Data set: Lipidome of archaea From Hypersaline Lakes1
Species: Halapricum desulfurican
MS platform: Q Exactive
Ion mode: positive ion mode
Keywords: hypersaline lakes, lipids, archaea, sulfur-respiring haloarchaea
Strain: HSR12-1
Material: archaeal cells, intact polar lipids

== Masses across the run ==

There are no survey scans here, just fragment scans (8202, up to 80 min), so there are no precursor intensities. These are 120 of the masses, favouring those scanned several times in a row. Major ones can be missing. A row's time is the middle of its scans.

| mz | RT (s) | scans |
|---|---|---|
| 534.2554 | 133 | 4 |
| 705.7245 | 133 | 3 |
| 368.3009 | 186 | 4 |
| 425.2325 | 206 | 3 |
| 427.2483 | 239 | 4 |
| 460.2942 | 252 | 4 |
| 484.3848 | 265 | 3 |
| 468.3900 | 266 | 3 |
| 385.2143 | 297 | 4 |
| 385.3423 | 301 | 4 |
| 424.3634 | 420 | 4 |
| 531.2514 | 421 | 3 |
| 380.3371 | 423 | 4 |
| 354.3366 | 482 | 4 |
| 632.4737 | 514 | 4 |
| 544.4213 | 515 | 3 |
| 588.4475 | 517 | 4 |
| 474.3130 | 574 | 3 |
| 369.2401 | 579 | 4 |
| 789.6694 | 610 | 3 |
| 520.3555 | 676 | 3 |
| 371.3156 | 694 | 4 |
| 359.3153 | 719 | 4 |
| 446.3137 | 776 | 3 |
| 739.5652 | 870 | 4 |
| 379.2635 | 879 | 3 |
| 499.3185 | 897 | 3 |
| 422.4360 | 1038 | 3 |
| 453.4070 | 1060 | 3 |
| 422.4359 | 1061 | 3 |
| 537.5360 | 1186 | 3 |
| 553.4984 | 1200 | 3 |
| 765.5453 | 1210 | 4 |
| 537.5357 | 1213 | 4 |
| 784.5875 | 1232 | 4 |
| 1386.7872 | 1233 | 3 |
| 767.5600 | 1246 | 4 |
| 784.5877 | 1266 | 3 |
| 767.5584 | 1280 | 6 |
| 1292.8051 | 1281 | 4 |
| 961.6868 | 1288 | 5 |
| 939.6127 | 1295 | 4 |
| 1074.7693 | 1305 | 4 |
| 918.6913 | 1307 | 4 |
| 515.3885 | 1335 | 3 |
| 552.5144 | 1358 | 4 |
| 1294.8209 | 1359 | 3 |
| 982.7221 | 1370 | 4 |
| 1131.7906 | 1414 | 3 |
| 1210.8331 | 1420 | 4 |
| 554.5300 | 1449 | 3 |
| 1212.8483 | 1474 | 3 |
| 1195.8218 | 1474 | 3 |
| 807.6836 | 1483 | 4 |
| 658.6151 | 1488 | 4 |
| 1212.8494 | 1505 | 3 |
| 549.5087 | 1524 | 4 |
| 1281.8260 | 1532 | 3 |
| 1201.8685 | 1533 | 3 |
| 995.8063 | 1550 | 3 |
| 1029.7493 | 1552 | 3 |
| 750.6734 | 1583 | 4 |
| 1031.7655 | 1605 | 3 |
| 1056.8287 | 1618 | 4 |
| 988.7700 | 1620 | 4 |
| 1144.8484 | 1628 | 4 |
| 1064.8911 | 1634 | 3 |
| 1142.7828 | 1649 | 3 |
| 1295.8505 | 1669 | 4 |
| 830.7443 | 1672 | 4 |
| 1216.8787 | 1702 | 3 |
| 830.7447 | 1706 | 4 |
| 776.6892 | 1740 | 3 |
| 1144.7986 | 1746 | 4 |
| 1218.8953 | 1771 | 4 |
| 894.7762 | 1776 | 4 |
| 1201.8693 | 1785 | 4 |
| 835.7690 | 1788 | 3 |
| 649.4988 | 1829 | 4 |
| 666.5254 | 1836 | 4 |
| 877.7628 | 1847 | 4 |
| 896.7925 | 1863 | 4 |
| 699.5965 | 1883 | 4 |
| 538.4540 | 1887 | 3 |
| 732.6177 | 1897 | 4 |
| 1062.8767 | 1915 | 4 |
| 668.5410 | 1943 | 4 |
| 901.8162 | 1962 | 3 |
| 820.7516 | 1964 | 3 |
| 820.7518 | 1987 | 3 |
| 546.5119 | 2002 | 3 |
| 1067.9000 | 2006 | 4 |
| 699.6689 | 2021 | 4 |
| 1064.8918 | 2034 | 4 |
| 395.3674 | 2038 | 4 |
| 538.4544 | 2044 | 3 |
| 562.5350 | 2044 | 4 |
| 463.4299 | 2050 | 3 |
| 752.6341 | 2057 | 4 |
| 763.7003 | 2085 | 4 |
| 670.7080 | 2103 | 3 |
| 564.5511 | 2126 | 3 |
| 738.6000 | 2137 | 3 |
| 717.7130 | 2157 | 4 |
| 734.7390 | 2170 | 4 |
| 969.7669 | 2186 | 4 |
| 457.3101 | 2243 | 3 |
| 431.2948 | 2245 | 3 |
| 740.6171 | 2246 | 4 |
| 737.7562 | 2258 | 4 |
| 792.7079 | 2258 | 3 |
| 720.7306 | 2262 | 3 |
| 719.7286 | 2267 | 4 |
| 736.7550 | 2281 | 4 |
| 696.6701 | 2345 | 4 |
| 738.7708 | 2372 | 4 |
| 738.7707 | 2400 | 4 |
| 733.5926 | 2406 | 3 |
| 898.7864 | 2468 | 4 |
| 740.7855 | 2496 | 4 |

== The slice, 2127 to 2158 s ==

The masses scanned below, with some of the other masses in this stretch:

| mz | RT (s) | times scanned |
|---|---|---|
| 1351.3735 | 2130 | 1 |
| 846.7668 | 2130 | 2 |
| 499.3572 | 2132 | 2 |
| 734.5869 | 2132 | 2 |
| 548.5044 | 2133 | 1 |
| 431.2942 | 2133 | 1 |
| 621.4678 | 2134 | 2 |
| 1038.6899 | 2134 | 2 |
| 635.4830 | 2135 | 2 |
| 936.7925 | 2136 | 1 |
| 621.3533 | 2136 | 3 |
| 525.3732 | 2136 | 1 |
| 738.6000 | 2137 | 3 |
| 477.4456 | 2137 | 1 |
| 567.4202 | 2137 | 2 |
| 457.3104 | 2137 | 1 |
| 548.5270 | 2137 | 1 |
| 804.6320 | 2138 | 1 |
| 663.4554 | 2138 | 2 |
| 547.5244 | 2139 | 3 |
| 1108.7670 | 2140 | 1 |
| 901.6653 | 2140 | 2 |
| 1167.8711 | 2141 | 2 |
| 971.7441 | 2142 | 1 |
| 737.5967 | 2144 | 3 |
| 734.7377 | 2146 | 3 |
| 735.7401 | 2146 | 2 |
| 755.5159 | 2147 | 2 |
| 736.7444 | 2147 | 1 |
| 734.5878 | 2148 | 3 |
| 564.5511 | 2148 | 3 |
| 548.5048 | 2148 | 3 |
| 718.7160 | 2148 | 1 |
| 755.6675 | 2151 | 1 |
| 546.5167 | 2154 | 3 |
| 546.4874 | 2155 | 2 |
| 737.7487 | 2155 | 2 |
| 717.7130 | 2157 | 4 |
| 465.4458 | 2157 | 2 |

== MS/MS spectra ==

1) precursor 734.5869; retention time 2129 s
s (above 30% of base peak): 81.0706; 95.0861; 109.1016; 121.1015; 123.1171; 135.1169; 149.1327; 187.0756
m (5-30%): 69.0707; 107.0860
Likely formula C51H72O2 ([M+NH4]+, ion C51H76NO2+).
Structure candidates for C51H72O2 [M+NH4]+, most likely first: MK-8, CC(C)=CCCC(C)=CCCC(C)=CCCC(C)=CCCC(C)=CCCC(C)=CCCC(C)=CCCC(C)=CCC1=C(C)C(=O)c2ccccc2C1=O, p=0.29; CC(C)=CCCC(C)=CCCC(C)=CCCC(C)=CCCC(C)=CCCC(C)=CCCC(C)=CCCC(C)=CCC1=CC(=O)c2c(C)cccc2C1=O, p=0.07; CCC(C)=CCCC(C)=CCCC(C)=CCCC(C)=CCCC(C)=CCCC(C)=CCCC(C)=CCCC(C)=CCC1=CC(=O)c2ccccc2C1=O, p=0.05; not listed, p=0.59
Peak formulas, by exact mass: 69.0707 C5H9+; 81.0706 C6H9+; 95.0861 C7H11+; 107.0860 C8H11+; 109.1016 C8H13+; 121.1015 C9H13+; 123.1171 C9H15+; 135.1169 C10H15+; 149.1327 C11H17+; 187.0756 C12H11O2+

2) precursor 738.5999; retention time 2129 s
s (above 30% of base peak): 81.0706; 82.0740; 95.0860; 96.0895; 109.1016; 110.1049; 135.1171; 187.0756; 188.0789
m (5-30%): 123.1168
By mass alone: 135.1171 C10H15+, 109.1016 C8H13+, 95.0860 C7H11+, 81.0706 C6H9+.

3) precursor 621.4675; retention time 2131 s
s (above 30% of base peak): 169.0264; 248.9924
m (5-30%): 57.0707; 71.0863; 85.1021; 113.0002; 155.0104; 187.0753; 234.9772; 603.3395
By mass alone: 85.1021 C6H13+, 71.0863 C5H11+.

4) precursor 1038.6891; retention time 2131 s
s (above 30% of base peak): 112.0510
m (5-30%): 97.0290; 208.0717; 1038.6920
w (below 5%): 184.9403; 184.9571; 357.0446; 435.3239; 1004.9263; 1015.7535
[M+H]+ of C52H101N3O13P2; a weak lead is CDP-2,3-bis-O-(phytanyl)-glycerol, CC(C)CCCC(C)CCCC(C)CCCC(C)CCOCC(COP(=O)(O)OP(=O)(O)OCC1OC(n2ccc(N)nc2=O)C(O)C1O)OCCC(C)CCCC(C)CCCC(C)CCCC(C)C or something close to it.
Structure candidates for C52H101N3O13P2 [M+H]+, most likely first: CDP-2,3-bis-O-(phytanyl)-glycerol, CC(C)CCCC(C)CCCC(C)CCCC(C)CCOCC(COP(=O)(O)OP(=O)(O)OCC1OC(n2ccc(N)nc2=O)C(O)C1O)OCCC(C)CCCC(C)CCCC(C)CCCC(C)C, p=0.29; not listed, p=0.71
Peak formulas, by exact mass: 97.0290 C5H5O2+; 112.0510 C4H6N3O+; 208.0717 C9H10N3O3+; 435.3239 C25H43N2O4+; 1038.6920 C52H102N3O13P2+ precursor

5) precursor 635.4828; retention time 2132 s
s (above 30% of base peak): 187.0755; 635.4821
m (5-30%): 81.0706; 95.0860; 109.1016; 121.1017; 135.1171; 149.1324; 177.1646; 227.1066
By mass alone: 135.1171 C10H15+, 121.1017 C9H13+, 109.1016 C8H13+, 95.0860 C7H11+, 81.0706 C6H9+.

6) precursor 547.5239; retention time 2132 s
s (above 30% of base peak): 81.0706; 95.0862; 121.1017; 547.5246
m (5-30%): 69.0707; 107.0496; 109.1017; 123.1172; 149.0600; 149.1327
Ion formula probably C40H67+. This ion alone may not settle the call.
Peak formulas, by exact mass: 69.0707 C5H9+; 81.0706 C6H9+; 95.0862 C7H11+; 109.1017 C8H13+; 121.1017 C9H13+; 123.1172 C9H15+; 149.1327 C11H17+; 547.5246 C40H67+ precursor

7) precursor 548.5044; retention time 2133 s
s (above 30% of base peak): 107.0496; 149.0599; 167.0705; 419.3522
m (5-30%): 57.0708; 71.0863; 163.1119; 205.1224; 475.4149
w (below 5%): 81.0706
[M+NH4]+ of C35H62O3; probably Irganox 1076, CCCCCCCCCCCCCCCCCCOC(=O)CCc1cc(C(C)(C)C)c(O)c(C(C)(C)C)c1 or a near isomer. Likely class: Fatty Acyls.
Peak formulas, by exact mass: 57.0708 C4H9+; 71.0863 C5H11+; 81.0706 C6H9+; 107.0496 C7H7O+; 149.0599 C9H9O2+; 163.1119 C11H15O+; 167.0705 C9H11O3+; 205.1224 C13H17O2+

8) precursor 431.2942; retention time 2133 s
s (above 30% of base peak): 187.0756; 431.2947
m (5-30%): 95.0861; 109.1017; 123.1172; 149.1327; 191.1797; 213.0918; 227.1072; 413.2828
[M+H]+ of C30H38O2; a weak lead is CC=CCCC(C)=CCCC(C)=CCCC(C)=CCC1=C(C)C(=O)c2ccccc2C1=O or something close to it. Likely class: Prenol lipids.
Peak formulas, by exact mass: 95.0861 C7H11+; 109.1017 C8H13+; 123.1172 C9H15+; 149.1327 C11H17+; 187.0756 C12H11O2+; 191.1797 C14H23+; 213.0918 C14H13O2+; 227.1072 C15H15O2+; 431.2947 C30H39O2+ precursor

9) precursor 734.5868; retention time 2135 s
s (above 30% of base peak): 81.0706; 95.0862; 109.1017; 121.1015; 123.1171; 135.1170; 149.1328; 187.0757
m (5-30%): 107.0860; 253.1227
Likely formula C51H72O2 ([M+NH4]+, ion C51H76NO2+). Likely class: Prenol lipids.
Structure candidates for C51H72O2 [M+NH4]+, most likely first: MK-8, CC(C)=CCCC(C)=CCCC(C)=CCCC(C)=CCCC(C)=CCCC(C)=CCCC(C)=CCCC(C)=CCC1=C(C)C(=O)c2ccccc2C1=O, p=0.29; CC(C)=CCCC(C)=CCCC(C)=CCCC(C)=CCCC(C)=CCCC(C)=CCCC(C)=CCCC(C)=CCC1=CC(=O)c2c(C)cccc2C1=O, p=0.07; CCC(C)=CCCC(C)=CCCC(C)=CCCC(C)=CCCC(C)=CCCC(C)=CCCC(C)=CCCC(C)=CCC1=CC(=O)c2ccccc2C1=O, p=0.05; not listed, p=0.59
Peak formulas, by exact mass: 81.0706 C6H9+; 95.0862 C7H11+; 107.0860 C8H11+; 109.1017 C8H13+; 121.1015 C9H13+; 123.1171 C9H15+; 135.1170 C10H15+; 149.1328 C11H17+; 187.0757 C12H11O2+; 253.1227 C17H17O2+

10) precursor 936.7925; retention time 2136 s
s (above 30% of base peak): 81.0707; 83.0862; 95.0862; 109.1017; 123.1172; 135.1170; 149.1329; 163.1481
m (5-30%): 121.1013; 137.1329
By mass alone: 149.1329 C11H17+, 137.1329 C10H17+, 135.1170 C10H15+, 123.1172 C9H15+, 121.1013 C9H13+, 109.1017 C8H13+, 95.0862 C7H11+, 83.0862 C6H11+, 81.0707 C6H9+.

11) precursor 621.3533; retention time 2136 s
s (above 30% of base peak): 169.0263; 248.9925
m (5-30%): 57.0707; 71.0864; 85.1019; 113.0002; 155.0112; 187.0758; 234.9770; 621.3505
Likely formula C27H58O11P2 ([M+H]+, ion C27H59O11P2+).
Peak formulas, by exact mass: 57.0707 C4H9+; 71.0864 C5H11+; 85.1019 C6H13+; 113.0002 CH6O4P+; 155.0112 C3H8O5P+; 169.0263 C4H10O5P+; 187.0758 C12H11O2+; 234.9770 C3H9O8P2+; 621.3505 C27H59O11P2+ precursor

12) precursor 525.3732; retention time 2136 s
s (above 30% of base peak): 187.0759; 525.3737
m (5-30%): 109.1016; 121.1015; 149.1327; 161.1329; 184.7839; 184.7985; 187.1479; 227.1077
By mass alone: 161.1329 C12H17+, 149.1327 C11H17+, 121.1015 C9H13+, 109.1016 C8H13+.

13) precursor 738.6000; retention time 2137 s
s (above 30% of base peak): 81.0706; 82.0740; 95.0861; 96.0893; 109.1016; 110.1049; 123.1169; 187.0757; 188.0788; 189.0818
By mass alone: 123.1169 C9H15+, 109.1016 C8H13+, 95.0861 C7H11+, 81.0706 C6H9+.

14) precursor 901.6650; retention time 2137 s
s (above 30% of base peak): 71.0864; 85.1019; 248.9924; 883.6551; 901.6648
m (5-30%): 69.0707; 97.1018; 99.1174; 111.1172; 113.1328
[M+H]+ of C47H98O11P2; a weak lead is PGP-Me, COP(=O)(O)OCC(O)COP(=O)(O)OCC(COCCC(C)CCCC(C)CCCC(C)CCCC(C)C)OCCC(C)CCCC(C)CCCC(C)CCCC(C)C or something close to it.
Peak formulas, by exact mass: 69.0707 C5H9+; 71.0864 C5H11+; 85.1019 C6H13+; 97.1018 C7H13+; 99.1174 C7H15+; 111.1172 C8H15+; 113.1328 C8H17+; 901.6648 C47H99O11P2+ precursor

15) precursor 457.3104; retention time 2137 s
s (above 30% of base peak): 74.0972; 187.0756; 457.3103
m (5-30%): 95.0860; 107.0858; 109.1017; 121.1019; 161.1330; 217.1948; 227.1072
By mass alone: 161.1330 C12H17+, 121.1019 C9H13+, 109.1017 C8H13+, 107.0858 C8H11+, 95.0860 C7H11+, 74.0972 C4H12N+.

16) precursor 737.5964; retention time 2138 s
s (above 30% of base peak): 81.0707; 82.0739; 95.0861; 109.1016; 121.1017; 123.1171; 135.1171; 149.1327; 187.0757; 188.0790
By mass alone: 149.1327 C11H17+, 135.1171 C10H15+, 123.1171 C9H15+, 121.1017 C9H13+, 109.1016 C8H13+, 95.0861 C7H11+, 81.0707 C6H9+.

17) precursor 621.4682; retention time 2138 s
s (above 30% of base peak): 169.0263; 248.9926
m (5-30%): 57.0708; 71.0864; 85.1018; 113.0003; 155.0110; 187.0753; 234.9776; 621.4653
By mass alone: 85.1018 C6H13+.

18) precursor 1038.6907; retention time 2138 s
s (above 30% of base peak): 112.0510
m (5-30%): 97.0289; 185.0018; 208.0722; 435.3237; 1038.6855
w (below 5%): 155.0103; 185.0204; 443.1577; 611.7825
[M+H]+ of C52H101N3O13P2; a weak lead is CDP-2,3-bis-O-(phytanyl)-glycerol, CC(C)CCCC(C)CCCC(C)CCCC(C)CCOCC(COP(=O)(O)OP(=O)(O)OCC1OC(n2ccc(N)nc2=O)C(O)C1O)OCCC(C)CCCC(C)CCCC(C)CCCC(C)C or something close to it.
Structure candidates for C52H101N3O13P2 [M+H]+, most likely first: CDP-2,3-bis-O-(phytanyl)-glycerol, CC(C)CCCC(C)CCCC(C)CCCC(C)CCOCC(COP(=O)(O)OP(=O)(O)OCC1OC(n2ccc(N)nc2=O)C(O)C1O)OCCC(C)CCCC(C)CCCC(C)CCCC(C)C, p=0.30; not listed, p=0.70
Peak formulas, by exact mass: 97.0289 C5H5O2+; 112.0510 C4H6N3O+; 208.0722 C9H10N3O3+; 435.3237 C25H43N2O4+; 1038.6855 C52H102N3O13P2+ precursor

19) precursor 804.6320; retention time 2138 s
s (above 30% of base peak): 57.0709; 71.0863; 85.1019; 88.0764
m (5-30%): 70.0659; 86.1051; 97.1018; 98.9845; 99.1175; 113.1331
By mass alone: 113.1331 C8H17+, 99.1175 C7H15+, 97.1018 C7H13+, 88.0764 C4H10NO+, 85.1019 C6H13+, 71.0863 C5H11+, 70.0659 C4H8N+.

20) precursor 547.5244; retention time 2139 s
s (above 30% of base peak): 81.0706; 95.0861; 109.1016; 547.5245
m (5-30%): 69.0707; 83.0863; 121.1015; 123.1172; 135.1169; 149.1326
Ion formula probably C40H67+. This ion alone may not settle the call.
Peak formulas, by exact mass: 69.0707 C5H9+; 81.0706 C6H9+; 83.0863 C6H11+; 95.0861 C7H11+; 109.1016 C8H13+; 121.1015 C9H13+; 123.1172 C9H15+; 135.1169 C10H15+; 149.1326 C11H17+; 547.5245 C40H67+ precursor

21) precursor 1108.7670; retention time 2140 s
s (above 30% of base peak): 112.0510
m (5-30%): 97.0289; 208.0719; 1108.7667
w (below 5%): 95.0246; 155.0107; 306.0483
By mass alone: 112.0510 C4H6N3O+, 97.0289 C5H5O2+.

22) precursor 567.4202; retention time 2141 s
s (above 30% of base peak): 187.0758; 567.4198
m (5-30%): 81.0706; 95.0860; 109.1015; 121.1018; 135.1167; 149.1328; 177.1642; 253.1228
Ion formula probably C40H55O2+.
Peak formulas, by exact mass: 81.0706 C6H9+; 95.0860 C7H11+; 109.1015 C8H13+; 121.1018 C9H13+; 135.1167 C10H15+; 149.1328 C11H17+; 177.1642 C13H21+; 187.0758 C12H11O2+; 253.1228 C17H17O2+; 567.4198 C40H55O2+ precursor

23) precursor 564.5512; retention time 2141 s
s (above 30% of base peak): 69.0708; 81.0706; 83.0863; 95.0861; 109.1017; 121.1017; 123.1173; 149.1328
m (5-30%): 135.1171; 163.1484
Ion formula probably C40H70N+.
Peak formulas, by exact mass: 69.0708 C5H9+; 81.0706 C6H9+; 83.0863 C6H11+; 95.0861 C7H11+; 109.1017 C8H13+; 121.1017 C9H13+; 123.1173 C9H15+; 135.1171 C10H15+; 149.1328 C11H17+; 163.1484 C12H19+

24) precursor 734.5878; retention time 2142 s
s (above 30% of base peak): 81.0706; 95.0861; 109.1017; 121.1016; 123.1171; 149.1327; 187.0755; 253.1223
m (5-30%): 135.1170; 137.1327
Likely formula C51H72O2 ([M+NH4]+, ion C51H76NO2+).
Structure candidates for C51H72O2 [M+NH4]+, most likely first: MK-8, CC(C)=CCCC(C)=CCCC(C)=CCCC(C)=CCCC(C)=CCCC(C)=CCCC(C)=CCCC(C)=CCC1=C(C)C(=O)c2ccccc2C1=O, p=0.29; CC(C)=CCCC(C)=CCCC(C)=CCCC(C)=CCCC(C)=CCCC(C)=CCCC(C)=CCCC(C)=CCC1=CC(=O)c2c(C)cccc2C1=O, p=0.07; CCC(C)=CCCC(C)=CCCC(C)=CCCC(C)=CCCC(C)=CCCC(C)=CCCC(C)=CCCC(C)=CCC1=CC(=O)c2ccccc2C1=O, p=0.05; not listed, p=0.59
Peak formulas, by exact mass: 81.0706 C6H9+; 95.0861 C7H11+; 109.1017 C8H13+; 121.1016 C9H13+; 123.1171 C9H15+; 135.1170 C10H15+; 137.1327 C10H17+; 149.1327 C11H17+; 187.0755 C12H11O2+

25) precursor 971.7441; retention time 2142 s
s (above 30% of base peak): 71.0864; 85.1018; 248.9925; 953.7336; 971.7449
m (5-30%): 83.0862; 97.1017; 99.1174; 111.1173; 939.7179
By mass alone: 111.1173 C8H15+, 99.1174 C7H15+, 97.1017 C7H13+, 85.1018 C6H13+, 83.0862 C6H11+, 71.0864 C5H11+.

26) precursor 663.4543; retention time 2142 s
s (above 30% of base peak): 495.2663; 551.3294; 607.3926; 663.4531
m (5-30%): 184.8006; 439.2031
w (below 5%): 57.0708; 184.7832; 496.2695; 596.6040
Likely Tris(2,4-di-tert-butylphenyl)phosphate, CC(C)(C)c1ccc(OP(=O)(Oc2ccc(C(C)(C)C)cc2C(C)(C)C)Oc2ccc(C(C)(C)C)cc2C(C)(C)C)c(C(C)(C)C)c1 (C42H63O4P, [M+H]+).
Structure candidates for C42H63O4P [M+H]+, most likely first: Tris(2,4-di-tert-butylphenyl)phosphate, CC(C)(C)c1ccc(OP(=O)(Oc2ccc(C(C)(C)C)cc2C(C)(C)C)Oc2ccc(C(C)(C)C)cc2C(C)(C)C)c(C(C)(C)C)c1, p=0.79; tris(3,5-ditert-butylphenyl) phosphate, CC(C)(C)c1cc(OP(=O)(Oc2cc(C(C)(C)C)cc(C(C)(C)C)c2)Oc2cc(C(C)(C)C)cc(C(C)(C)C)c2)cc(C(C)(C)C)c1, p=0.04; not listed, p=0.17
Peak formulas, by exact mass: 551.3294 C34H48O4P+ (C8H16 lost); 607.3926 C38H56O4P+ (C4H8 lost); 663.4531 C42H64O4P+ precursor

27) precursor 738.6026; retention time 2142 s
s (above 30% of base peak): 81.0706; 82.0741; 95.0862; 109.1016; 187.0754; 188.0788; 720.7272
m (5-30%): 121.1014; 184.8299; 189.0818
By mass alone: 121.1014 C9H13+, 109.1016 C8H13+, 95.0862 C7H11+, 81.0706 C6H9+.

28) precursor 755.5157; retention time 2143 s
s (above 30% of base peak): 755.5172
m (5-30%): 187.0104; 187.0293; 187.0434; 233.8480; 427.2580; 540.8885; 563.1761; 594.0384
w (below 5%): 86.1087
Ion formula probably C51H72KO2+. This ion alone may not settle the call.

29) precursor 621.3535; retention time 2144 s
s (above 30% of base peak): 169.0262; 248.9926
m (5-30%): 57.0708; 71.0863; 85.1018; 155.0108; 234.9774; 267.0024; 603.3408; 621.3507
Likely formula C27H58O11P2 ([M+H]+, ion C27H59O11P2+).

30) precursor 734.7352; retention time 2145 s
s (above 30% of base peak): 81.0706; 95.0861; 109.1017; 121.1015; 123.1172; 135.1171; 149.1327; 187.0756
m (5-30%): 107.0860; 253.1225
By mass alone: 149.1327 C11H17+, 135.1171 C10H15+, 123.1172 C9H15+, 121.1015 C9H13+, 109.1017 C8H13+, 107.0860 C8H11+, 95.0861 C7H11+, 81.0706 C6H9+.

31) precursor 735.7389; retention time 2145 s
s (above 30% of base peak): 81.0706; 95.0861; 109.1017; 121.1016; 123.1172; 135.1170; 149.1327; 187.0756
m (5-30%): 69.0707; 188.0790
By mass alone: 135.1170 C10H15+, 123.1172 C9H15+, 121.1016 C9H13+, 109.1017 C8H13+, 95.0861 C7H11+, 81.0706 C6H9+.

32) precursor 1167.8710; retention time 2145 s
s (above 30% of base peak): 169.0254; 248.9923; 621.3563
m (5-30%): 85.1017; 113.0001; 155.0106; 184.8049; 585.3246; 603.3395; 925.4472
By mass alone: 169.0254 C6H5N2O4+, 85.1017 C6H13+.

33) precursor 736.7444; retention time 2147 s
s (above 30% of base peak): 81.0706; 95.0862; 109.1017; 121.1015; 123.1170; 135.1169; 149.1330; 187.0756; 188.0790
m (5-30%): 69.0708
By mass alone: 149.1330 C11H17+, 123.1170 C9H15+, 121.1015 C9H13+, 109.1017 C8H13+, 95.0862 C7H11+, 81.0706 C6H9+.

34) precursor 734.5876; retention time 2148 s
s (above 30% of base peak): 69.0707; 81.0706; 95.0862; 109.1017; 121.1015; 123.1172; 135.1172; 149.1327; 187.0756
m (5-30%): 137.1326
Likely formula C51H72O2 ([M+NH4]+, ion C51H76NO2+).
Structure candidates for C51H72O2 [M+NH4]+, most likely first: MK-8, CC(C)=CCCC(C)=CCCC(C)=CCCC(C)=CCCC(C)=CCCC(C)=CCCC(C)=CCCC(C)=CCC1=C(C)C(=O)c2ccccc2C1=O, p=0.29; CC(C)=CCCC(C)=CCCC(C)=CCCC(C)=CCCC(C)=CCCC(C)=CCCC(C)=CCCC(C)=CCC1=CC(=O)c2c(C)cccc2C1=O, p=0.07; CCC(C)=CCCC(C)=CCCC(C)=CCCC(C)=CCCC(C)=CCCC(C)=CCCC(C)=CCCC(C)=CCC1=CC(=O)c2ccccc2C1=O, p=0.05; not listed, p=0.59
Peak formulas, by exact mass: 69.0707 C5H9+; 81.0706 C6H9+; 95.0862 C7H11+; 109.1017 C8H13+; 121.1015 C9H13+; 123.1172 C9H15+; 135.1172 C10H15+; 137.1326 C10H17+; 149.1327 C11H17+; 187.0756 C12H11O2+

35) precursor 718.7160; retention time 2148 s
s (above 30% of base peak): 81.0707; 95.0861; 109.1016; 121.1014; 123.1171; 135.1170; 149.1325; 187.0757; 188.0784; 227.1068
By mass alone: 123.1171 C9H15+, 121.1014 C9H13+, 109.1016 C8H13+, 95.0861 C7H11+, 81.0707 C6H9+.

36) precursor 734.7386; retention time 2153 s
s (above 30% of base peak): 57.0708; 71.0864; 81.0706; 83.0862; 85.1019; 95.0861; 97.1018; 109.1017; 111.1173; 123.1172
Candidate ion formulas, none certain: C48H96NO3+, score 0.66. If C48H96NO3+: peaks explained: 123.1172 C9H15+, 111.1173 C8H15+, 109.1017 C8H13+, 97.1018 C7H13+, 95.0861 C7H11+, 85.1019 C6H13+, 83.0862 C6H11+, 81.0706 C6H9+, 71.0864 C5H11+, 57.0708 C4H9+.

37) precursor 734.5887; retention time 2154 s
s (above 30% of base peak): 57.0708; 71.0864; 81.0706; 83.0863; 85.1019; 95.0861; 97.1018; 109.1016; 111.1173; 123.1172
Likely formula C51H72O2 ([M+NH4]+, ion C51H76NO2+). Likely class: Prenol lipids.
Structure candidates for C51H72O2 [M+NH4]+, most likely first: MK-8, CC(C)=CCCC(C)=CCCC(C)=CCCC(C)=CCCC(C)=CCCC(C)=CCCC(C)=CCCC(C)=CCC1=C(C)C(=O)c2ccccc2C1=O, p=0.29; CC(C)=CCCC(C)=CCCC(C)=CCCC(C)=CCCC(C)=CCCC(C)=CCCC(C)=CCCC(C)=CCC1=CC(=O)c2c(C)cccc2C1=O, p=0.07; CCC(C)=CCCC(C)=CCCC(C)=CCCC(C)=CCCC(C)=CCCC(C)=CCCC(C)=CCCC(C)=CCC1=CC(=O)c2ccccc2C1=O, p=0.05; not listed, p=0.59
Peak formulas, by exact mass: 57.0708 C4H9+; 71.0864 C5H11+; 81.0706 C6H9+; 83.0863 C6H11+; 85.1019 C6H13+; 95.0861 C7H11+; 97.1018 C7H13+; 109.1016 C8H13+; 111.1173 C8H15+; 123.1172 C9H15+

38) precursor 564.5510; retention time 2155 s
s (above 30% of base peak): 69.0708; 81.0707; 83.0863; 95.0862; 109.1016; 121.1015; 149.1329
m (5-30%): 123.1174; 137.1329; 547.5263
Ion formula probably C40H70N+.
Peak formulas, by exact mass: 69.0708 C5H9+; 81.0707 C6H9+; 83.0863 C6H11+; 95.0862 C7H11+; 109.1016 C8H13+; 121.1015 C9H13+; 123.1174 C9H15+; 137.1329 C10H17+; 149.1329 C11H17+; 547.5263 C40H67+ (NH3 lost)

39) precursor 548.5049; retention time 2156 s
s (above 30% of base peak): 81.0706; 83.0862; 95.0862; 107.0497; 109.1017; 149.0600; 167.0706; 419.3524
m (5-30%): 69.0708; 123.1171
[M+NH4]+ of C35H62O3; a weak lead is Irganox 1076, CCCCCCCCCCCCCCCCCCOC(=O)CCc1cc(C(C)(C)C)c(O)c(C(C)(C)C)c1 or something close to it. This spectrum alone may not be enough to confirm it.
Peak formulas, by exact mass: 69.0708 C5H9+; 81.0706 C6H9+; 83.0862 C6H11+; 95.0862 C7H11+; 107.0497 C7H7O+; 109.1017 C8H13+; 123.1171 C9H15+; 149.0600 C9H9O2+; 167.0706 C9H11O3+

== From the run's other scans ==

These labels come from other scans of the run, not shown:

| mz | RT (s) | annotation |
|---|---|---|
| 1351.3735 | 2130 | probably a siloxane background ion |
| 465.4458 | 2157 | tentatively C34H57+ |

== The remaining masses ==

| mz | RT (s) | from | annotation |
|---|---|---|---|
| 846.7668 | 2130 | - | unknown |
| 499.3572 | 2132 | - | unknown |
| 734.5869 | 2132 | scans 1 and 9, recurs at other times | probably C51H72O2 [M+NH4]+ (perhaps background, or a peak's tail) |
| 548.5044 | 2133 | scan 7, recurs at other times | likely Irganox 1076 or an isomer, C35H62O3 [M+NH4]+, usually a lab contaminant (perhaps background, or a peak's tail) |
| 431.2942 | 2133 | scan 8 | tentatively CC=CCCC(C)=CCCC(C)=CCCC(C)=CCC1=C(C)C(=O)c2ccccc2C1=O or an isomer, C30H38O2 [M+H]+ |
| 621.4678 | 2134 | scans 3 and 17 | unknown |
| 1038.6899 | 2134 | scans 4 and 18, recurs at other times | tentatively CDP-2,3-bis-O-(phytanyl)-glycerol or an isomer, C52H101N3O13P2 [M+H]+ (perhaps background, or a peak's tail) |
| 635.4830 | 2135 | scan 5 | unknown |
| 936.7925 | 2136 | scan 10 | unknown |
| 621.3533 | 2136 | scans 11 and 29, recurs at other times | probably C27H58O11P2 [M+H]+ (perhaps background, or a peak's tail) |
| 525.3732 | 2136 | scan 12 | unknown |
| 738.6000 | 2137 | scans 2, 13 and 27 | unknown |
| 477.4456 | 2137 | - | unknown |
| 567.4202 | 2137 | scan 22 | tentatively C40H55O2+ |
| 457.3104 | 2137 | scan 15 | unknown |
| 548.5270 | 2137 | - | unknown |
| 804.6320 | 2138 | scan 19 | unknown |
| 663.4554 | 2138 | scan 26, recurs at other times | likely Tris(2,4-di-tert-butylphenyl)phosphate, C42H63O4P [M+H]+, usually a lab contaminant (perhaps background, or a peak's tail) |
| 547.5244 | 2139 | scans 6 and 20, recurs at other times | tentatively C40H67+ (perhaps background, or a peak's tail) |
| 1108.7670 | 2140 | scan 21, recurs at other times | unknown (perhaps background, or a peak's tail) |
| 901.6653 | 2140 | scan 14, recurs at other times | tentatively PGP-Me or an isomer, C47H98O11P2 [M+H]+ (perhaps background, or a peak's tail) |
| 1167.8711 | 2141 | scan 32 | unknown |
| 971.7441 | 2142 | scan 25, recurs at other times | unknown (perhaps background, or a peak's tail) |
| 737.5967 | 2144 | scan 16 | unknown |
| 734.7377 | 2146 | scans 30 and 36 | unknown |
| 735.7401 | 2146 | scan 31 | unknown |
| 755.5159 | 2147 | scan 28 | tentatively C51H72KO2+ |
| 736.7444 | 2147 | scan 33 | unknown |
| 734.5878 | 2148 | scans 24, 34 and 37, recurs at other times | probably C51H72O2 [M+NH4]+ (perhaps background, or a peak's tail) |
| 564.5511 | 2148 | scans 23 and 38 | tentatively C40H70N+ |
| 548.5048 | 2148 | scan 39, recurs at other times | tentatively Irganox 1076 or an isomer, C35H62O3 [M+NH4]+, usually a lab contaminant (perhaps background, or a peak's tail) |
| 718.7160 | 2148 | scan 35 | unknown |
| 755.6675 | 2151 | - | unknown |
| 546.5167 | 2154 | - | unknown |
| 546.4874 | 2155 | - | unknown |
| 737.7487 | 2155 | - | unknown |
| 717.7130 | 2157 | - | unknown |